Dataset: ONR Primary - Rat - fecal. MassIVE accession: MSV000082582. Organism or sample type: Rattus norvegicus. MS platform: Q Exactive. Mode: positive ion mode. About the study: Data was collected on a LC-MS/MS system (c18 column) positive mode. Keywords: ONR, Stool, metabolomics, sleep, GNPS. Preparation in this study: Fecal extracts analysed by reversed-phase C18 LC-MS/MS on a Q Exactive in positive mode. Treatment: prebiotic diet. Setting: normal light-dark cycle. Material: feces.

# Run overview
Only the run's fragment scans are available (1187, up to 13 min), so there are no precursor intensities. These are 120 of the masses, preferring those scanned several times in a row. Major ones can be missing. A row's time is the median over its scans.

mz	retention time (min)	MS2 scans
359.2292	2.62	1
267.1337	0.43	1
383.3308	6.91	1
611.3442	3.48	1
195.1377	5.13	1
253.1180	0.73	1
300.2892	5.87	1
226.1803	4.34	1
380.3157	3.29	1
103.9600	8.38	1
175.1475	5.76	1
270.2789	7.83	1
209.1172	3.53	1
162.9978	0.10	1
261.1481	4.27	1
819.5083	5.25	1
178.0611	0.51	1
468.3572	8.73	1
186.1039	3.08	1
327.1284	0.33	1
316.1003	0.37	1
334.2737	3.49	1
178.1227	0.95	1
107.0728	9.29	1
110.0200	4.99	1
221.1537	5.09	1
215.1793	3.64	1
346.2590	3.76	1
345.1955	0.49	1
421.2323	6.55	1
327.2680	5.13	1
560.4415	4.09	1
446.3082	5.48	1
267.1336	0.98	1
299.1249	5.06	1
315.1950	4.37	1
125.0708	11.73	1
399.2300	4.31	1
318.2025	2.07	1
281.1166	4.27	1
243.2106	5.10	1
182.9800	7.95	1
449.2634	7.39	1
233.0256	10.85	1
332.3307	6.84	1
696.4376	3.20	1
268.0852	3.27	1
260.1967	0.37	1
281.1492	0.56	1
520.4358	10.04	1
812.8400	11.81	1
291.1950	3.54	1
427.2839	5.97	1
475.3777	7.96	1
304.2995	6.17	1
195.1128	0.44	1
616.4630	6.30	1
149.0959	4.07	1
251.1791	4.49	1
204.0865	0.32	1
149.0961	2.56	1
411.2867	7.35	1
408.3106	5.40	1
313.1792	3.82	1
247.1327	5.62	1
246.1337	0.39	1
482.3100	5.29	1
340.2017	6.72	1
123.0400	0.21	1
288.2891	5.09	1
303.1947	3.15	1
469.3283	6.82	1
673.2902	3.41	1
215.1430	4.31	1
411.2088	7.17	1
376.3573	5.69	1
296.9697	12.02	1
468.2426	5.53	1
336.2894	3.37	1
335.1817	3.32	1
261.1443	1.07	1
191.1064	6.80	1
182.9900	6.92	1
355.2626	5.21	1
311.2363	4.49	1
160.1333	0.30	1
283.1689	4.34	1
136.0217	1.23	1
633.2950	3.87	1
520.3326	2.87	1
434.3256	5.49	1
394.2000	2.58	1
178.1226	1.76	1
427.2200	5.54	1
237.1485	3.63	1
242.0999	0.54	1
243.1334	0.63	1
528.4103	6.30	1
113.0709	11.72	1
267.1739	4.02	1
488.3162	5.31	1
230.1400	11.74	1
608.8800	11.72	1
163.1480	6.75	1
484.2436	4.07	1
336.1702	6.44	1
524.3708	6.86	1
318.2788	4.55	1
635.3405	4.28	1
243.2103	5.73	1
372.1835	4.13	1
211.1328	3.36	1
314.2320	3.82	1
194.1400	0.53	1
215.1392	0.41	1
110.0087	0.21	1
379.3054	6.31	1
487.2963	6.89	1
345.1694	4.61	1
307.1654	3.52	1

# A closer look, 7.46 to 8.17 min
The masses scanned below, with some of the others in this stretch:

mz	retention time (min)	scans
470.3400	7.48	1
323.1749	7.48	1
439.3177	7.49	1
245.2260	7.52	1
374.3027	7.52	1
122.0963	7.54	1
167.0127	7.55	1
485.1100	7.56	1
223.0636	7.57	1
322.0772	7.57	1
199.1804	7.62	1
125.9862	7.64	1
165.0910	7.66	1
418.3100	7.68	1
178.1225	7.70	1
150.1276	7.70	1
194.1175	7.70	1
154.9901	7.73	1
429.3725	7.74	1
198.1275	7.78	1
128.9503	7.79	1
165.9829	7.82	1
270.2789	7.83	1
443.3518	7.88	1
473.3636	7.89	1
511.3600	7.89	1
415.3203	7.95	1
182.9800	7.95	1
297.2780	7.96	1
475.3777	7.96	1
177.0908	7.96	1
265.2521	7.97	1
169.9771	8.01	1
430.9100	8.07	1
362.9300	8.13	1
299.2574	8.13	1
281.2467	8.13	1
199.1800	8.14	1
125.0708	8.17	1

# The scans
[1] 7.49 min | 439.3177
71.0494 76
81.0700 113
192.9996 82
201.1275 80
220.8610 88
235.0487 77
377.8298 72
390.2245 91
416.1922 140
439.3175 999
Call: Tentative composition C27H44NaO3+. A better scan would help confirm this.

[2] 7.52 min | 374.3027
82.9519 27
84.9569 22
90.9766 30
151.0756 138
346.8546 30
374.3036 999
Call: Composition C22H41NNaO2+; not identified further. Another ion of the same compound would help confirm this.
Annotated peaks:
- 151.0756: C9H11O2+
- 374.3036: C22H41NNaO2+ precursor

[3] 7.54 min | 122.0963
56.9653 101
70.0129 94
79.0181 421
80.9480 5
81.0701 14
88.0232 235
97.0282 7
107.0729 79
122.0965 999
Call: Composition C8H12N+; not identified further. A better scan would help confirm this.

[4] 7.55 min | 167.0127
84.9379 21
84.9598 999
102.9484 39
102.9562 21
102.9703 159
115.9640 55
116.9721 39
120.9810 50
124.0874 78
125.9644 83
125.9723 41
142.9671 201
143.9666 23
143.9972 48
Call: Reads as inorganic or metal-containing ion.

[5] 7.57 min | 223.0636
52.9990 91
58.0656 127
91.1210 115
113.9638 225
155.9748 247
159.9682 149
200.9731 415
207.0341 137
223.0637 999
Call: Reads as inorganic or metal-containing ion. A better scan would help confirm this.

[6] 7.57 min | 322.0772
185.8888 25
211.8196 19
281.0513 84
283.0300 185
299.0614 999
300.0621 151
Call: Reads as siloxane background ion.

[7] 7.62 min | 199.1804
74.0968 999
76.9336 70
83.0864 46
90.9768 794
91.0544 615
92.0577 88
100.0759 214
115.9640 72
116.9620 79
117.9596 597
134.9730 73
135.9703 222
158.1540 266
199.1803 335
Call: Tentative composition C11H23N2O+. Likely class: Organic carbonic acids and derivatives.
Annotated peaks:
- 74.0968: C4H12N+ (loss of C7H11NO)
- 83.0864: C6H11+ (loss of C5H12N2O)
- 91.0544: C7H7+
- 100.0759: C5H10NO+ (loss of C6H13N)
- 158.1540: C9H20NO+ (loss of C2H3N)
- 199.1803: C11H23N2O+ precursor
Candidates for C11H22N2O [M+H]+, with the chance of each:
- 3-cyclohexyl-1,1-diethylurea, CCN(CC)C(=O)NC1CCCCC1, p=0.49
- something else, p=0.51

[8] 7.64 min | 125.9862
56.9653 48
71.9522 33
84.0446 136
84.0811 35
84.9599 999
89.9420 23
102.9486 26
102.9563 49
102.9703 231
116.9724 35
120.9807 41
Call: Probably not a sample metabolite as such: calcium adduct ion, CaC3H4NO2+.

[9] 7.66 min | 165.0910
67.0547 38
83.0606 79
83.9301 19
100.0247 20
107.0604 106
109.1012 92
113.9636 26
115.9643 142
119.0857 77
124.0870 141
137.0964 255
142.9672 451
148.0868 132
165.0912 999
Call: Ion C10H13O2+, likely [M+H]+ of C10H12O2; structure open.

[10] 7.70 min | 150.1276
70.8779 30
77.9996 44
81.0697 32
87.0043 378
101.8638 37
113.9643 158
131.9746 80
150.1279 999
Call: Tentative composition C10H16N+.

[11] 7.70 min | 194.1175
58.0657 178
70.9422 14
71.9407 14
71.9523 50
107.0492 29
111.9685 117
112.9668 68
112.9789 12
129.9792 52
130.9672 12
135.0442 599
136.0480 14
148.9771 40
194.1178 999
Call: Ion C11H16NO2+, likely [M]+ of C11H16NO2; structure open.
Annotated peaks:
- 58.0657: C3H8N+ (loss of C8H8O2)
- 107.0492: C7H7O+ (loss of C4H9NO)
- 135.0442: C8H7O2+ (loss of C3H9N)
- 194.1178: C11H16NO2+ precursor
Candidates for C11H16NO2 [M]+, with the chance of each:
- (4-carboxyphenyl)methyl-trimethylazanium, C[N+](C)(C)Cc1ccc(C(=O)O)cc1, p=0.53
- something else, p=0.47

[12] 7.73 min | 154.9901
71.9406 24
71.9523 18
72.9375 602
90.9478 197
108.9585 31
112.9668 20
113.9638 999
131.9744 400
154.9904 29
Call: Reads as inorganic or metal-containing ion.

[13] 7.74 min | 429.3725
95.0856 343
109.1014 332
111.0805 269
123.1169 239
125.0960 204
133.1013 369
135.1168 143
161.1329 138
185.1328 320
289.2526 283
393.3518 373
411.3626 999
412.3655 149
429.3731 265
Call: Ion C29H49O2+, likely [M+H]+ of C29H48O2; structure open. Likely class: Steroids and steroid derivatives.
Annotated peaks:
- 95.0856: C7H11+
- 109.1014: C8H13+
- 111.0805: C7H11O+
- 123.1169: C9H15+
- 125.0960: C8H13O+
- 133.1013: C10H13+
- 135.1168: C10H15+
- 161.1329: C12H17+
- 185.1328: C14H17+
- 289.2526: C20H33O+ (loss of C9H16O)
- 393.3518: C29H45+ (loss of 2 H2O)
- 411.3626: C29H47O+ (loss of H2O)
- 429.3731: C29H49O2+ precursor

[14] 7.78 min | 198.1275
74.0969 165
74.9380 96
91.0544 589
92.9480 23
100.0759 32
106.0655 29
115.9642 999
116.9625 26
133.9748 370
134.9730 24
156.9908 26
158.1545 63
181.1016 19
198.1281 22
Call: Composition C14H16N+; not identified further. Some main peaks are unassigned, so the spectrum may be mixed.

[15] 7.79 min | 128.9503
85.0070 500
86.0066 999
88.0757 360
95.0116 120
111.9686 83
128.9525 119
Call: Tentative composition C2H3Cl2O2+. Some main peaks are unassigned, so the spectrum may be mixed.

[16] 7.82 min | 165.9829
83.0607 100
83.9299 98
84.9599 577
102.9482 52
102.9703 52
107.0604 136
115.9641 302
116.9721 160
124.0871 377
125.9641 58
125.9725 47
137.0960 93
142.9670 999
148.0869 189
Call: Reads as inorganic or metal-containing ion.

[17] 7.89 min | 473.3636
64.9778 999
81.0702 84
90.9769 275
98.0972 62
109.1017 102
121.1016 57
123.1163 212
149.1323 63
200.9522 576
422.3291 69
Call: Tentative composition C30H49O4+. Some main peaks are unassigned, so the spectrum may be mixed.

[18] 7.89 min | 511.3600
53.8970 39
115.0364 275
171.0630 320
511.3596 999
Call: Tentative composition C27H52NaO7+.
Annotated peaks:
- 115.0364: C3H8NaO3+
- 171.0630: C6H12NaO4+
- 511.3596: C27H52NaO7+ precursor

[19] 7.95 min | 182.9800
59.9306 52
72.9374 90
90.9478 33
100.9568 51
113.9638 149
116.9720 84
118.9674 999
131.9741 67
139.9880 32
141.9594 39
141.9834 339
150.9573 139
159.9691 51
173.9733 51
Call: Reads as inorganic or metal-containing ion.

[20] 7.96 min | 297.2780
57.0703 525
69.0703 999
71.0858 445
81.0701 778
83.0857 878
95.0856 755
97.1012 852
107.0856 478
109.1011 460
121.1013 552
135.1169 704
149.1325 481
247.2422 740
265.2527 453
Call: A weak lead: FA 18:1 methyl ester, C19H36O2, [M+H]+.
Annotated peaks:
- 57.0703: C4H9+
- 69.0703: C5H9+
- 71.0858: C5H11+
- 81.0701: C6H9+
- 83.0857: C6H11+
- 95.0856: C7H11+
- 97.1012: C7H13+
- 107.0856: C8H11+
- 109.1011: C8H13+ (loss of C11H24O2)
- 121.1013: C9H13+
- 135.1169: C10H15+
- 149.1325: C11H17+
- 247.2422: C18H31+
- 265.2527: C18H33O+ (loss of CH4O)

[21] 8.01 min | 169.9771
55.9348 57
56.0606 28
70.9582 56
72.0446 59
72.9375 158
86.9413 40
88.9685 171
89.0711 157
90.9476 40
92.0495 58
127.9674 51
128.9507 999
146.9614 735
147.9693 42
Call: Reads as inorganic or metal-containing ion.

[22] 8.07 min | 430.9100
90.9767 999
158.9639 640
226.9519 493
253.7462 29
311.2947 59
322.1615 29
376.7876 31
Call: Reads as salt cluster ion.

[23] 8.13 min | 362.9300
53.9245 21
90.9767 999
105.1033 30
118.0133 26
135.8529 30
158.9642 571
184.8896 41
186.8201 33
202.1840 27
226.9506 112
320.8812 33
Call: Reads as salt cluster ion.

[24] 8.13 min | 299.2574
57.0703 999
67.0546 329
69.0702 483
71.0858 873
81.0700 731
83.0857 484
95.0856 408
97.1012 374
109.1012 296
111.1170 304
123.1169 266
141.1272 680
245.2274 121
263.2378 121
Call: Ion C18H35O3+, likely [M+H]+ of C18H34O3; structure open. Likely class: Fatty Acyls.
Annotated peaks:
- 57.0703: C4H9+
- 67.0546: C5H7+
- 69.0702: C5H9+
- 71.0858: C5H11+
- 81.0700: C6H9+
- 83.0857: C6H11+
- 95.0856: C7H11+
- 97.1012: C7H13+
- 109.1012: C8H13+ (loss of C10H22O3)
- 111.1170: C8H15+ (loss of C10H20O3)
- 123.1169: C9H15+ (loss of C9H20O3)
- 141.1272: C9H17O+ (loss of C9H18O2)
- 245.2274: C18H29+ (loss of 3 H2O)
- 263.2378: C18H31O+ (loss of 2 H2O)

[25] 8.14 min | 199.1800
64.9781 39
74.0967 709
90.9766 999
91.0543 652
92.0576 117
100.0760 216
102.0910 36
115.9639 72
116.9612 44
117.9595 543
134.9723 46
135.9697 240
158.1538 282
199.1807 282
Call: Tentative composition C11H23N2O+.

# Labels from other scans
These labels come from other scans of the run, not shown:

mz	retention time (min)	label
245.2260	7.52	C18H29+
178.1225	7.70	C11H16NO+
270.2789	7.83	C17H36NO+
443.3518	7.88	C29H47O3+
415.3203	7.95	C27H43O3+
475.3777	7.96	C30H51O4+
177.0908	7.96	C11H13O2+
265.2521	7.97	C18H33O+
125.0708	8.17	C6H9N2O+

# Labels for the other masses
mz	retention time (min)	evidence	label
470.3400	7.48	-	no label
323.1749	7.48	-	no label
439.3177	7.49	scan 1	tentatively C27H44NaO3+
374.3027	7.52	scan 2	probably C22H41NNaO2+
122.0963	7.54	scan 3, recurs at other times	probably C8H12N+ (perhaps background, or a peak's tail)
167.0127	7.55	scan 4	probably an inorganic or metal-containing ion
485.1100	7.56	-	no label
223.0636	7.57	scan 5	probably an inorganic or metal-containing ion
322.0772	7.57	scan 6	probably a siloxane background ion
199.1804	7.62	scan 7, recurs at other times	tentatively C11H23N2O+ (perhaps background, or a peak's tail)
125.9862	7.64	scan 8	probably a calcium adduct ion
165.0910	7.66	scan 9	probably C10H12O2 [M+H]+
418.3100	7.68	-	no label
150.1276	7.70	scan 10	tentatively C10H16N+
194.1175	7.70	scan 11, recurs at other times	probably C11H16NO2 [M]+ (perhaps background, or a peak's tail)
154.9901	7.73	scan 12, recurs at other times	probably an inorganic or metal-containing ion (perhaps background, or a peak's tail)
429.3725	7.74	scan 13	probably C29H48O2 [M+H]+
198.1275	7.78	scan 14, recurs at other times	probably C14H16N+ (the spectrum may be mixed) (perhaps background, or a peak's tail)
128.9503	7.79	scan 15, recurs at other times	tentatively C2H3Cl2O2+ (the spectrum may be mixed) (perhaps background, or a peak's tail)
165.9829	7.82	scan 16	probably an inorganic or metal-containing ion
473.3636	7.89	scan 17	tentatively C30H49O4+ (the spectrum may be mixed)
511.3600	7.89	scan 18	tentatively C27H52NaO7+
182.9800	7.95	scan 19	probably an inorganic or metal-containing ion
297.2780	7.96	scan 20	tentatively FA 18:1 methyl ester, C19H36O2 [M+H]+
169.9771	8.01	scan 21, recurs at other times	probably an inorganic or metal-containing ion (perhaps background, or a peak's tail)
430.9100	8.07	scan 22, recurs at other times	probably a salt cluster ion (perhaps background, or a peak's tail)
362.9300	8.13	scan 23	probably a salt cluster ion
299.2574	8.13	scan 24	probably C18H34O3 [M+H]+
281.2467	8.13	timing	probably [M+H-H2O]+ of the molecule that gives 299.2574 (C18H34O3)
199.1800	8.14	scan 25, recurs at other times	tentatively C11H23N2O+ (perhaps background, or a peak's tail)

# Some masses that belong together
- At 8.13 min, 2 masses probably come from one molecule, C18H34O3: 299.2574 [M+H]+ and 281.2467 [M+H-H2O]+.